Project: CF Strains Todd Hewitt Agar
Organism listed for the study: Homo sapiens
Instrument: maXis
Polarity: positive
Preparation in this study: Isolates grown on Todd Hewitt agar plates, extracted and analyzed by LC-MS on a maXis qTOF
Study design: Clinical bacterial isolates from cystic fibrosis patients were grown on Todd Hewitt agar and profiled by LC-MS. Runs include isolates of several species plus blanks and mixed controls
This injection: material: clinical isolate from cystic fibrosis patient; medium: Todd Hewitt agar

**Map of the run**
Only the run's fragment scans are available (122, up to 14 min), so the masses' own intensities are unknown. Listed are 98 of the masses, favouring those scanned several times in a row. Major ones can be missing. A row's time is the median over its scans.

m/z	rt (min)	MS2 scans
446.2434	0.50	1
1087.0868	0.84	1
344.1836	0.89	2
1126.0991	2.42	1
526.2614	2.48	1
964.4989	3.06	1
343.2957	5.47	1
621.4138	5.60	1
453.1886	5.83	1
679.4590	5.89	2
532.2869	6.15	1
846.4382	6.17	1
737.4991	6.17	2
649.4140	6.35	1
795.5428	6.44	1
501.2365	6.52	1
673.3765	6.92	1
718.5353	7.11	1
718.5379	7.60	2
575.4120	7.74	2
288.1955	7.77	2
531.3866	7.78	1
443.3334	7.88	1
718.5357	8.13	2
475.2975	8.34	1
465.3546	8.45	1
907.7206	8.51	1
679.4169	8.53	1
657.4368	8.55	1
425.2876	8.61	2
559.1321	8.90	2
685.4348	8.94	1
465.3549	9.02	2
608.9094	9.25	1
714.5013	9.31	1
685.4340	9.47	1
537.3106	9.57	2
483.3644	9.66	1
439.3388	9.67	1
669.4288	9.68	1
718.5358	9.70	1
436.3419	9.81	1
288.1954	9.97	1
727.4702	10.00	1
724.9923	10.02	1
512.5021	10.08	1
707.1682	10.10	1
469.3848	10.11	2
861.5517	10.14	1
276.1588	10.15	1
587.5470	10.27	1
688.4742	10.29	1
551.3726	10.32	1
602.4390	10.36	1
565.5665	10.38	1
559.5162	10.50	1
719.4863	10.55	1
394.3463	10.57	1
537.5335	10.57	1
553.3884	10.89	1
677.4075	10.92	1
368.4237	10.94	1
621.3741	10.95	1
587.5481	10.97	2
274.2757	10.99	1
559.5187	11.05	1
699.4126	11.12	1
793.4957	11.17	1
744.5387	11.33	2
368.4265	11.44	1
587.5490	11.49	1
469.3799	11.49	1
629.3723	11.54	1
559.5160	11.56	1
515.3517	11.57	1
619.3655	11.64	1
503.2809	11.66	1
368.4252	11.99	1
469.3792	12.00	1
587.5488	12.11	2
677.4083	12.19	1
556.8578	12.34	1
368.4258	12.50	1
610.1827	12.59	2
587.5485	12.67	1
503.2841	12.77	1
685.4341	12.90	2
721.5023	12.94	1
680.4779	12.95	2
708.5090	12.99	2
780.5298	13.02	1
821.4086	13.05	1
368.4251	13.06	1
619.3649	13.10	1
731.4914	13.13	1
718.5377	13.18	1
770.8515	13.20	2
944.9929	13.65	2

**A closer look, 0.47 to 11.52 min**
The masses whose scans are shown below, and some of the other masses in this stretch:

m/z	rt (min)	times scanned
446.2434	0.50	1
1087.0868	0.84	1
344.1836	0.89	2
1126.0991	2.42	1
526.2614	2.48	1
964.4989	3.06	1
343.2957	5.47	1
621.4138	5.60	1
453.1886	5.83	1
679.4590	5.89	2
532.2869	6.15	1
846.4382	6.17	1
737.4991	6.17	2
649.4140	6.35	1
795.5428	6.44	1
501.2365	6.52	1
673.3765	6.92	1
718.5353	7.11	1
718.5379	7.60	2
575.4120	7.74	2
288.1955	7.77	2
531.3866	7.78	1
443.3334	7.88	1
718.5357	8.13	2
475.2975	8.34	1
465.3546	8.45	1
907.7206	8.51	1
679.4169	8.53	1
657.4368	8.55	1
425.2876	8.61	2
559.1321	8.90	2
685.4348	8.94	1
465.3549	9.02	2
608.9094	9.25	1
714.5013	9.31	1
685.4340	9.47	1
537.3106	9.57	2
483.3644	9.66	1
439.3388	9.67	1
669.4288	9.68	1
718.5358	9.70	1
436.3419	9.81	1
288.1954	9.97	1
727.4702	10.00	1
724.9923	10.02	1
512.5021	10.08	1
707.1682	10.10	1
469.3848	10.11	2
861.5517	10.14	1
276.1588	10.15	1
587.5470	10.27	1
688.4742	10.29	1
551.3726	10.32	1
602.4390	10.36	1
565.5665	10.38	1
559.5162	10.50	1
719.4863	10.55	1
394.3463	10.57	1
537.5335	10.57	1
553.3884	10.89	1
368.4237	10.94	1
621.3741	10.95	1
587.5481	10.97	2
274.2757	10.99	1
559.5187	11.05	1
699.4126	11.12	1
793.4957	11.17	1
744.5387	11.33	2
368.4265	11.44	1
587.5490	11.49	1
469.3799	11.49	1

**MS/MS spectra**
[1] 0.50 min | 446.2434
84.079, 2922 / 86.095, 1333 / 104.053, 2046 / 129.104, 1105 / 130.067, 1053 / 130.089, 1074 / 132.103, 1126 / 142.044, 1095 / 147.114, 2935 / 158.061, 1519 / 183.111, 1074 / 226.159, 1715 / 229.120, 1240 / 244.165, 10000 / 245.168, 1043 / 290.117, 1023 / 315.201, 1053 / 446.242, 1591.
Likely formula C19H35N5O5S ([M+H]+, ion C19H36N5O5S+). Class: Polypeptides. This scan alone may not settle the call.
Fragment ions:
  m/z 84.079 C5H10N+
  m/z 86.095 C5H12N+
  m/z 104.053 C4H10NS+
  m/z 130.067 C6H12NS+
  m/z 142.044 C5H8N3S+
  m/z 147.114 C6H15N2O2+
  m/z 158.061 C10H8NO+
  m/z 226.159 C16H20N+
  m/z 229.120 C15H17O2+
  m/z 244.165 C11H22N3O3+
  m/z 290.117 C11H20N3O4S+
  m/z 315.201 C14H27N4O4+
  m/z 446.242 precursor
Structure candidates for C19H35N5O5S [M+H]+, most likely first:
  CSCCC(N)C(=O)NC(C)C(=O)N1CCCC1C(=O)NC(CCCCN)C(=O)O (in silico): 0.19
  something else: 0.81

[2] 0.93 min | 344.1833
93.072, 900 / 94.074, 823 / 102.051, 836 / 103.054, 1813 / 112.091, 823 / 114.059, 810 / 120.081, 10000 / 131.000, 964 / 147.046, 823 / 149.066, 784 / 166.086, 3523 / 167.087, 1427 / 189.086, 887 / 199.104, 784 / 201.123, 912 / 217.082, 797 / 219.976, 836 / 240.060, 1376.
Ion formula probably C18H27NNaO4+.
Fragment ions:
  m/z 103.054 C8H7+
  m/z 120.081 C8H10N+
  m/z 166.086 C9H12NO2+
  m/z 189.086 C10H14NaO2+
  m/z 201.123 C12H18NaO+
  m/z 217.082 C11H14NaO3+

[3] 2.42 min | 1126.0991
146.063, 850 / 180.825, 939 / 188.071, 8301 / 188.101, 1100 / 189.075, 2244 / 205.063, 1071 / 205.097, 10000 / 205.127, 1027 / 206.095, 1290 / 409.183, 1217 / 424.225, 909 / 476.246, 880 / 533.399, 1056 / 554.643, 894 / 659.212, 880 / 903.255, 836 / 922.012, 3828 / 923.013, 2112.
Neutral losses: C8H13NO5 to 923.013. Formula: undetermined. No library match.

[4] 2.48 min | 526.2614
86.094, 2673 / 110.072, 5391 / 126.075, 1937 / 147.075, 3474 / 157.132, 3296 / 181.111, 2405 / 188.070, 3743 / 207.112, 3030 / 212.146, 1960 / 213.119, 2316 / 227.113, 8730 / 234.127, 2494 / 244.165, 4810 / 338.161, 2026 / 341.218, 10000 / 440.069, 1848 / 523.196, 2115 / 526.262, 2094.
Low-mass fragments fit 147.075 C5H11N2O3+. Candidate ion formulas, none certain: C28H34F2N5O3+ 0.09. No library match.

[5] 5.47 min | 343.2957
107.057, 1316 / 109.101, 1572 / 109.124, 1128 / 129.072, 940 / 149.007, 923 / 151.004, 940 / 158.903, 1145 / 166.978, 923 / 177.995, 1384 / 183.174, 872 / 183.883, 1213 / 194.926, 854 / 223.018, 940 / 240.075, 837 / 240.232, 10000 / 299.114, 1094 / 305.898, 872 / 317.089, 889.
Ion formula probably C19H39N2O3+.
Fragment ions:
  m/z 109.101 C8H13+
  m/z 183.174 C12H23O+
  m/z 240.232 C15H30NO+

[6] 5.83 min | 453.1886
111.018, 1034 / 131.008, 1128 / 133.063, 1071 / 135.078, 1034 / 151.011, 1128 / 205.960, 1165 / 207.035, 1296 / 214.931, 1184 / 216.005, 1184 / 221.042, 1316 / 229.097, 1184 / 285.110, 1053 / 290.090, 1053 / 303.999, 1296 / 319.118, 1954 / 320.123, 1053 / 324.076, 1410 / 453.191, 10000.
Ion formula probably C24H30NaO7+. This ion alone may not settle the call.

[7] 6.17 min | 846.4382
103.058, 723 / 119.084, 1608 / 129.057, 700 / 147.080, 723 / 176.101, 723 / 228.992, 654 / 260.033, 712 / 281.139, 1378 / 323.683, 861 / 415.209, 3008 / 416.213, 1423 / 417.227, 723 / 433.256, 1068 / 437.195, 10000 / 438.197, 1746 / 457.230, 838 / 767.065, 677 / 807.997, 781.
Ion formula probably C48H64NO12+. This ion alone may not settle the call.
Fragment ions:
  m/z 119.084 C9H11+
  m/z 147.080 C10H11O+
  m/z 281.139 C15H21O5+
  m/z 415.209 C24H31O6+
  m/z 417.227 C24H33O6+
  m/z 433.256 C25H37O6+
  m/z 437.195 C26H29O6+

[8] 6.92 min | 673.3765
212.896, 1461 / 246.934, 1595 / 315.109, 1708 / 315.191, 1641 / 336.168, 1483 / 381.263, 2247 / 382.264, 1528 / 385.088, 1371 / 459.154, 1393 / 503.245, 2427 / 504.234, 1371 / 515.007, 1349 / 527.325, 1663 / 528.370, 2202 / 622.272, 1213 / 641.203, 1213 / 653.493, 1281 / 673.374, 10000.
Ion formula probably C32H58NaO13+. This scan alone may not settle the call.

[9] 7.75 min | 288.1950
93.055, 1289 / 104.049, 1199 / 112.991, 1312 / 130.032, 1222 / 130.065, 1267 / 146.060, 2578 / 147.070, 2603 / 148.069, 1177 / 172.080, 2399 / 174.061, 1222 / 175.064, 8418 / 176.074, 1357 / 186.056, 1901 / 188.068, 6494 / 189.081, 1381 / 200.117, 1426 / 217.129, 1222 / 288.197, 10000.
Composition C18H26NO2+; not identified further. Some main peaks are unassigned, so the spectrum may be mixed.

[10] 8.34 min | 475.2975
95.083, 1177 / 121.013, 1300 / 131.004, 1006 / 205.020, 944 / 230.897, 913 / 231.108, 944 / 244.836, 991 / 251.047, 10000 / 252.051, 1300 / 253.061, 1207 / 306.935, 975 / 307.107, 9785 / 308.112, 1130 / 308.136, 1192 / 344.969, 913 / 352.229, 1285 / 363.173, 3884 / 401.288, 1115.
Ion formula probably C28H44O4P+. Class: Organic phosphoric acids and derivatives.
Fragment ions:
  m/z 253.061 C12H14O4P+
  m/z 307.107 C16H20O4P+
  m/z 363.173 C20H28O4P+
Structure candidates for C28H43O4P [M+H]+, most likely first:
  CC(C)(C)CC(C)(C)c1ccc(OP(=O)(O)Oc2ccc(C(C)(C)CC(C)(C)C)cc2)cc1: 0.29
  bis(4-tert-butylphenyl) 2-ethylhexyl phosphate, CCCCC(CC)COP(=O)(Oc1ccc(C(C)(C)C)cc1)Oc1ccc(C(C)(C)C)cc1: 0.10
  bis(2,4-ditert-butylphenyl) hydrogen phosphate, CC(C)(C)c1ccc(OP(=O)(O)Oc2ccc(C(C)(C)C)cc2C(C)(C)C)c(C(C)(C)C)c1: 0.07
  bis(4-octylphenyl) hydrogen phosphate, CCCCCCCCc1ccc(OP(=O)(O)Oc2ccc(CCCCCCCC)cc2)cc1: 0.04
  something else: 0.50

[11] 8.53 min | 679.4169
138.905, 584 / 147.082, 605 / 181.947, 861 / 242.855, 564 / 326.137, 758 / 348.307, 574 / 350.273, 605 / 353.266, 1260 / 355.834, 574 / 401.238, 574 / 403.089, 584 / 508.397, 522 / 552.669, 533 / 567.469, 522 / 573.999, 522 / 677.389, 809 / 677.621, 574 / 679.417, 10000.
Ion formula probably C39H60NaO8+. This ion alone may not settle the call.

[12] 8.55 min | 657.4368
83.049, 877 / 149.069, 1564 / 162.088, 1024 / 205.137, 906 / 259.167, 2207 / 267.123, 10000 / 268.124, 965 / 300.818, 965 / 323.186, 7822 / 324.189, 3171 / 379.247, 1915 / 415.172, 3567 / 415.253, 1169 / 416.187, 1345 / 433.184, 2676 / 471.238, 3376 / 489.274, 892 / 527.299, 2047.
Ion formula probably C39H61O8+.
Fragment ions:
  m/z 83.049 C5H7O+
  m/z 259.167 C17H23O2+
  m/z 267.123 C14H19O5+
  m/z 323.186 C18H27O5+
  m/z 379.247 C22H35O5+
  m/z 415.172 C23H27O7+
  m/z 433.184 C23H29O8+
  m/z 471.238 C27H35O7+
  m/z 527.299 C31H43O7+
Structure candidates for C39H60O8 [M+H]+, most likely first:
  CC(C)(C)c1cc(CCC(=O)OCC(CO)(CO)COC(=O)CCc2cc(C(C)(C)C)c(O)c(C(C)(C)C)c2)cc(C(C)(C)C)c1O: 0.48
  something else: 0.52

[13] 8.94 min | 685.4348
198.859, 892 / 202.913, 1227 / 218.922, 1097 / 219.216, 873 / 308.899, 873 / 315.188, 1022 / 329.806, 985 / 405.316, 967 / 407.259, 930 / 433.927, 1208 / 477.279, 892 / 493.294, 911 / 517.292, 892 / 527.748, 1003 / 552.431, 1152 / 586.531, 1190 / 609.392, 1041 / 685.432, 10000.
Composition C42H63NaO4P+; not identified further. This ion alone may not settle the call.

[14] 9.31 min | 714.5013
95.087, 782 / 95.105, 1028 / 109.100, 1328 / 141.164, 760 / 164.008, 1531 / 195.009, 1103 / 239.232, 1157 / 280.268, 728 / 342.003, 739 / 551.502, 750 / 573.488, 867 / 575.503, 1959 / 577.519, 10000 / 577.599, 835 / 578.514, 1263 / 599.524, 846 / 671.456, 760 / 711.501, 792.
Likely formula C37H74NO8P ([M+Na]+, ion C37H74NNaO8P+). This scan alone may not settle the call.
Fragment ions:
  m/z 109.100 C8H13+
  m/z 141.164 C10H21+
  m/z 164.008 C2H8NNaO4P+
  m/z 671.456 C35H69NaO8P+ loss of C2H5N

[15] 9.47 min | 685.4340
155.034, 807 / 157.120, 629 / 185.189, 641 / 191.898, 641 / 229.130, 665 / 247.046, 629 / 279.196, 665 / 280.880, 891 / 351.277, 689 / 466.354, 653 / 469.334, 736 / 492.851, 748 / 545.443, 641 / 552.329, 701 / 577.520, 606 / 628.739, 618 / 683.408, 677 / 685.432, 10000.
Composition C42H63NaO4P+; not identified further. This ion alone may not settle the call.

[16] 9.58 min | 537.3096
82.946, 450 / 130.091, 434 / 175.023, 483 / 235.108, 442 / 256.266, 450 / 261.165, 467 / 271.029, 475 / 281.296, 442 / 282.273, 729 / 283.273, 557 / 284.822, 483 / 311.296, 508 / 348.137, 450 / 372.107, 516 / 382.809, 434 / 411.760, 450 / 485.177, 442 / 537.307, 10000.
Ion formula probably C31H47NaO4P+. This ion alone may not settle the call.

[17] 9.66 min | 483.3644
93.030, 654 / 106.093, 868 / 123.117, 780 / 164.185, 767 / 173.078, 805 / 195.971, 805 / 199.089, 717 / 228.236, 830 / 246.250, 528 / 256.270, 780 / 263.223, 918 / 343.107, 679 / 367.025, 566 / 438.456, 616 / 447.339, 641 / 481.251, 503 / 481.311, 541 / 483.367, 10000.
Ion formula probably C26H52NaO6+. This ion alone may not settle the call.

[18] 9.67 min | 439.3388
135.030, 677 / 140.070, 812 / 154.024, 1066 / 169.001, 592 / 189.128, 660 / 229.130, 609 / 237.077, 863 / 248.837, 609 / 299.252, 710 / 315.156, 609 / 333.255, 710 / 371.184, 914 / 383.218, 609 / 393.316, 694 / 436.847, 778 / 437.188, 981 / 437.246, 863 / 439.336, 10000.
Ion formula probably C24H48NaO5+. This ion alone may not settle the call.

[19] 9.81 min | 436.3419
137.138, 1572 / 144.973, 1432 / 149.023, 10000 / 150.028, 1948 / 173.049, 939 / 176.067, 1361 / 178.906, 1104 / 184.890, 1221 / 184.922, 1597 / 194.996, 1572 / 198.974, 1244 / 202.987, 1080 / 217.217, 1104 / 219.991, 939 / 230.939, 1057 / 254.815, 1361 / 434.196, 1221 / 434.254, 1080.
Composition C26H46NO4+; not identified further. Some main peaks are unassigned, so the spectrum may be mixed.

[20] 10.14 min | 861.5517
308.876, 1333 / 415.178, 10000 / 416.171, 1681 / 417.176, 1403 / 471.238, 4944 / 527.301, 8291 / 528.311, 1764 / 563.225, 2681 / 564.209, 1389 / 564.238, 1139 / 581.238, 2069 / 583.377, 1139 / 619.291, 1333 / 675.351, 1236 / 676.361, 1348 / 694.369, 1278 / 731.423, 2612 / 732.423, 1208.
Formula: undetermined. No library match.

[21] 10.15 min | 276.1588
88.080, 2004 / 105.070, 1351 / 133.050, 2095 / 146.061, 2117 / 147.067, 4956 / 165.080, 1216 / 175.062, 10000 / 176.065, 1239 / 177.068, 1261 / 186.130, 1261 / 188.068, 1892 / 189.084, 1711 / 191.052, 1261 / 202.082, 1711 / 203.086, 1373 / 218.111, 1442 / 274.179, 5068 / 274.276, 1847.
Likely formula C16H21NO3 ([M+H]+, ion C16H22NO3+). Some main peaks are unassigned, so the spectrum may be mixed.

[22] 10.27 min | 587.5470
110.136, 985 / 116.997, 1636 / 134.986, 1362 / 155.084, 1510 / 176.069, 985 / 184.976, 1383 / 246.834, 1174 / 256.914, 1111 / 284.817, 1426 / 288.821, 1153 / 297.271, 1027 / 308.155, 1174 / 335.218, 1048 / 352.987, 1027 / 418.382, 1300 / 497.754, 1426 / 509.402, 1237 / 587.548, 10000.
Ion formula probably C36H72N2NaO2+. This ion alone may not settle the call. Some main peaks are unassigned, so the spectrum may be mixed.

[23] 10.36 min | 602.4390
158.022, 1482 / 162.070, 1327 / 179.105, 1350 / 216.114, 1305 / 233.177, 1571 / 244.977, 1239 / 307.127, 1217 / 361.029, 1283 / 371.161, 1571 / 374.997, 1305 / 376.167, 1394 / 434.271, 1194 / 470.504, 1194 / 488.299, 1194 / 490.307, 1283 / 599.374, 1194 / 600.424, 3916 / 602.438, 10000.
Ion formula probably C34H61NNaO6+. This scan alone may not settle the call.

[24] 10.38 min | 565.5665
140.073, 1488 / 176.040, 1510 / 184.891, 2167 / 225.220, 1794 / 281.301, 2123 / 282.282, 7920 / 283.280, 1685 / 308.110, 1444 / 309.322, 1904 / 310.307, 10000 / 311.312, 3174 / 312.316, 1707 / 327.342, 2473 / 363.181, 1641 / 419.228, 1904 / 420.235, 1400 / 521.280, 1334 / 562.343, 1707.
Ion formula probably C36H73N2O2+. Some main peaks are unassigned, so the spectrum may be mixed.

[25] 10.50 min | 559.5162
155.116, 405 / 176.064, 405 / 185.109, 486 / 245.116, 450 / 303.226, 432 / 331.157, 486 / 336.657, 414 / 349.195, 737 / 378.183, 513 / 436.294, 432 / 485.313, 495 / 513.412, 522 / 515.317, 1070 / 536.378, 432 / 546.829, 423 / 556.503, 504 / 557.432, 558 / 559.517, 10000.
Ion formula probably C34H68N2NaO2+. This ion alone may not settle the call.

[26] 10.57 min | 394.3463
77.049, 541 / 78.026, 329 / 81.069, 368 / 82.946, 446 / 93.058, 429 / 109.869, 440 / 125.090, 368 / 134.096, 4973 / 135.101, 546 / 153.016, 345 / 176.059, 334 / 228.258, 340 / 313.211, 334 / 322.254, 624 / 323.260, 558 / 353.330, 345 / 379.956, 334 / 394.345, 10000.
Likely DODPA, CC(C)(C)CC(C)(C)c1ccc(Nc2ccc(C(C)(C)CC(C)(C)C)cc2)cc1 (C28H43N, [M+H]+). Class: Benzene and substituted derivatives.
Fragment ions:
  m/z 81.069 C6H9+
  m/z 134.096 C9H12N+
  m/z 322.254 C23H32N+ (*C(C)(C)c1ccc(Nc2ccc(C(C)(C)CC(C)(C)C)cc2)cc1)
  m/z 394.345 precursor
Structure candidates for C28H43N [M+H]+, most likely first:
  DODPA, CC(C)(C)CC(C)(C)c1ccc(Nc2ccc(C(C)(C)CC(C)(C)C)cc2)cc1: 0.79
  something else: 0.21

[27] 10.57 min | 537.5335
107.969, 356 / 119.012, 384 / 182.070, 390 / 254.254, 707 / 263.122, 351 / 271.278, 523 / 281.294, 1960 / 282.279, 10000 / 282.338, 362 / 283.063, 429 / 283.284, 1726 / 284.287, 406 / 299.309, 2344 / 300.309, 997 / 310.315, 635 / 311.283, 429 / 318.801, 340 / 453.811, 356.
Likely formula C34H68N2O2 ([M+H]+, ion C34H69N2O2+). This scan alone may not settle the call.
Fragment ions:
  m/z 281.294 C18H37N2+
  m/z 282.279 C18H36NO+
Structure candidates for C34H68N2O2 [M+H]+, most likely first:
  N-[2-(hexadecanoylamino)ethyl]hexadecanamide, CCCCCCCCCCCCCCCC(=O)NCCNC(=O)CCCCCCCCCCCCCCC: 0.28
  2-hexyl-N-[2-(2-hexyldecanoylamino)ethyl]decanamide, CCCCCCCCC(CCCCCC)C(=O)NCCNC(=O)C(CCCCCC)CCCCCCCC: 0.03
  something else: 0.69

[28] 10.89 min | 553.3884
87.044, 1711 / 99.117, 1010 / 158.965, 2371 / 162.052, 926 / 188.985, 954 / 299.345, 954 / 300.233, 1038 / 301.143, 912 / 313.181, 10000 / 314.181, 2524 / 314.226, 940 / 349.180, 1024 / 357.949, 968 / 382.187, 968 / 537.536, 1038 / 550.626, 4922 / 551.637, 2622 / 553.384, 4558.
Ion formula probably C33H54NaO5+. This scan alone may not settle the call.

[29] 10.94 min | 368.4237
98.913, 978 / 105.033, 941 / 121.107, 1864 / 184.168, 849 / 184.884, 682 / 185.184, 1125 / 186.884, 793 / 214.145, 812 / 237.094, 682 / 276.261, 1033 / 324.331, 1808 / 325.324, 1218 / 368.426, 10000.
Ion formula probably C25H54N+. This scan alone may not settle the call.

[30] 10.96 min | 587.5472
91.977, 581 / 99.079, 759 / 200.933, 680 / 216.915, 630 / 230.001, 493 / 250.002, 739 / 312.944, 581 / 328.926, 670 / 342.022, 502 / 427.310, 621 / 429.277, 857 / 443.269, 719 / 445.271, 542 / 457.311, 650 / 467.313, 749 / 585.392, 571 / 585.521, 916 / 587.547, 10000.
Ion formula probably C36H72N2NaO2+. This ion alone may not settle the call.

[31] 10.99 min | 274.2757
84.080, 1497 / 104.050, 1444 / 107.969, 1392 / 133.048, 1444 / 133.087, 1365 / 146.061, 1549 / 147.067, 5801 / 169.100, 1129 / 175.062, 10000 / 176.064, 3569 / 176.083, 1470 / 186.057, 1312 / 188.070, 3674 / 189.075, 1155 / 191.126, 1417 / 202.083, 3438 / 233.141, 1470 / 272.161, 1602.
Ion formula probably C16H36NO2+. This scan alone may not settle the call. Some main peaks are unassigned, so the spectrum may be mixed.

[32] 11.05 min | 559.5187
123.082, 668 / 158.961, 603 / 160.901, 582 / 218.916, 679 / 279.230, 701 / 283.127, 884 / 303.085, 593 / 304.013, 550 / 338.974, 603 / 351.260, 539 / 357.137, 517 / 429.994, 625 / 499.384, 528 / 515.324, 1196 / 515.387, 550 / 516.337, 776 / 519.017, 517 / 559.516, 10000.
Ion formula probably C34H68N2NaO2+. This ion alone may not settle the call.

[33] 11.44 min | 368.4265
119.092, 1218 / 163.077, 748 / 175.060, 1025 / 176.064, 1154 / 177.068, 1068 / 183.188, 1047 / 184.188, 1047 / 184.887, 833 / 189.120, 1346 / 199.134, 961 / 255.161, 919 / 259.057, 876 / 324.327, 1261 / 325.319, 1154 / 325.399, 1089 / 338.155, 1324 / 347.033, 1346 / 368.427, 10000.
Ion formula probably C25H54N+. This scan alone may not settle the call. Some main peaks are unassigned, so the spectrum may be mixed.

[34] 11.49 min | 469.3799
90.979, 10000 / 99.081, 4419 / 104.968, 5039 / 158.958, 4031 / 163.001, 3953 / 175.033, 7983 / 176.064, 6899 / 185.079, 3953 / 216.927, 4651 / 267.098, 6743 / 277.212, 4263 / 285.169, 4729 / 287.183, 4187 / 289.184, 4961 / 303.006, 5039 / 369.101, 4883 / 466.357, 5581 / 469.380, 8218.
Low-mass fragments fit 99.081 C6H11O+. Formula: undetermined. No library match.

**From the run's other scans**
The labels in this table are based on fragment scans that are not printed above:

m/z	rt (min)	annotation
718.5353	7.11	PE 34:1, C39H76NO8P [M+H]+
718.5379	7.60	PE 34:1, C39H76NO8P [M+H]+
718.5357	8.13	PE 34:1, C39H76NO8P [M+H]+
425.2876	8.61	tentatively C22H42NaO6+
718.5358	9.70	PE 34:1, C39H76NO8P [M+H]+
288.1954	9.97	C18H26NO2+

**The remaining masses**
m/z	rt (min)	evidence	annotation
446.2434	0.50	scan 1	probably C19H35N5O5S [M+H]+
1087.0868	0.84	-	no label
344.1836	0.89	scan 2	tentatively C18H27NNaO4+
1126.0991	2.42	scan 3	no label
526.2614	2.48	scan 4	no label
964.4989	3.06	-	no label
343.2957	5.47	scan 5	tentatively C19H39N2O3+
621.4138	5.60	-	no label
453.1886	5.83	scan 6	tentatively C24H30NaO7+
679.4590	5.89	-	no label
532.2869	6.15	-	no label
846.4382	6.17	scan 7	tentatively C48H64NO12+
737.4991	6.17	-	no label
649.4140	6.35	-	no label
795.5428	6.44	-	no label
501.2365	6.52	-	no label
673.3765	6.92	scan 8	tentatively C32H58NaO13+
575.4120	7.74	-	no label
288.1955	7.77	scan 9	probably C18H26NO2+ (the spectrum may be mixed)
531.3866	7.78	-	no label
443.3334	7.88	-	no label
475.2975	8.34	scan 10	tentatively C28H44O4P+
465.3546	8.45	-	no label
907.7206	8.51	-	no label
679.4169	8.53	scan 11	tentatively C39H60NaO8+
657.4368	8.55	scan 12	tentatively C39H61O8+
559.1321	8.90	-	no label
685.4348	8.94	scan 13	probably C42H63NaO4P+
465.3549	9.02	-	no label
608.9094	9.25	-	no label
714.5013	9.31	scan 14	probably C37H74NO8P [M+Na]+
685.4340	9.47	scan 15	probably C42H63NaO4P+
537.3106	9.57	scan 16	tentatively C31H47NaO4P+
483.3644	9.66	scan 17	tentatively C26H52NaO6+
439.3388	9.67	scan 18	tentatively C24H48NaO5+
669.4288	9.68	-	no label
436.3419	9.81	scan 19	probably C26H46NO4+ (the spectrum may be mixed)
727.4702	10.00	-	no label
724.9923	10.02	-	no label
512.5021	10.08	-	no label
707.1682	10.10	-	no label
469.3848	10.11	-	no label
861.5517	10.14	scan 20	no label
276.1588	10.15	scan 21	probably C16H21NO3 [M+H]+ (the spectrum may be mixed)
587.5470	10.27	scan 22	tentatively C36H72N2NaO2+ (the spectrum may be mixed)
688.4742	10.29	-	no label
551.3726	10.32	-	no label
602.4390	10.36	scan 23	tentatively C34H61NNaO6+
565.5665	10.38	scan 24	tentatively C36H73N2O2+ (the spectrum may be mixed)
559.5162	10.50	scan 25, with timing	probably [M+Na]+ of the molecule that gives 537.5335 (C34H68N2O2)
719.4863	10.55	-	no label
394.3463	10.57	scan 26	likely DODPA, C28H43N [M+H]+, usually a lab contaminant
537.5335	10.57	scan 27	probably C34H68N2O2 [M+H]+
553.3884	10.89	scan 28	tentatively C33H54NaO5+
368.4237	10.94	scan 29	tentatively C25H54N+
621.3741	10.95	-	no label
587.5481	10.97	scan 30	tentatively C36H72N2NaO2+
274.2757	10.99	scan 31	tentatively C16H36NO2+ (the spectrum may be mixed)
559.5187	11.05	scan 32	tentatively C34H68N2NaO2+
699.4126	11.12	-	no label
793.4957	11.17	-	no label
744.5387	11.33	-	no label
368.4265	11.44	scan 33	tentatively C25H54N+ (the spectrum may be mixed)
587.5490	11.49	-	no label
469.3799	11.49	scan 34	no label

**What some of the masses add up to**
- At 10.57 min, 2 masses probably come from one molecule, C34H68N2O2: 537.5335 [M+H]+ and 559.5162 [M+Na]+.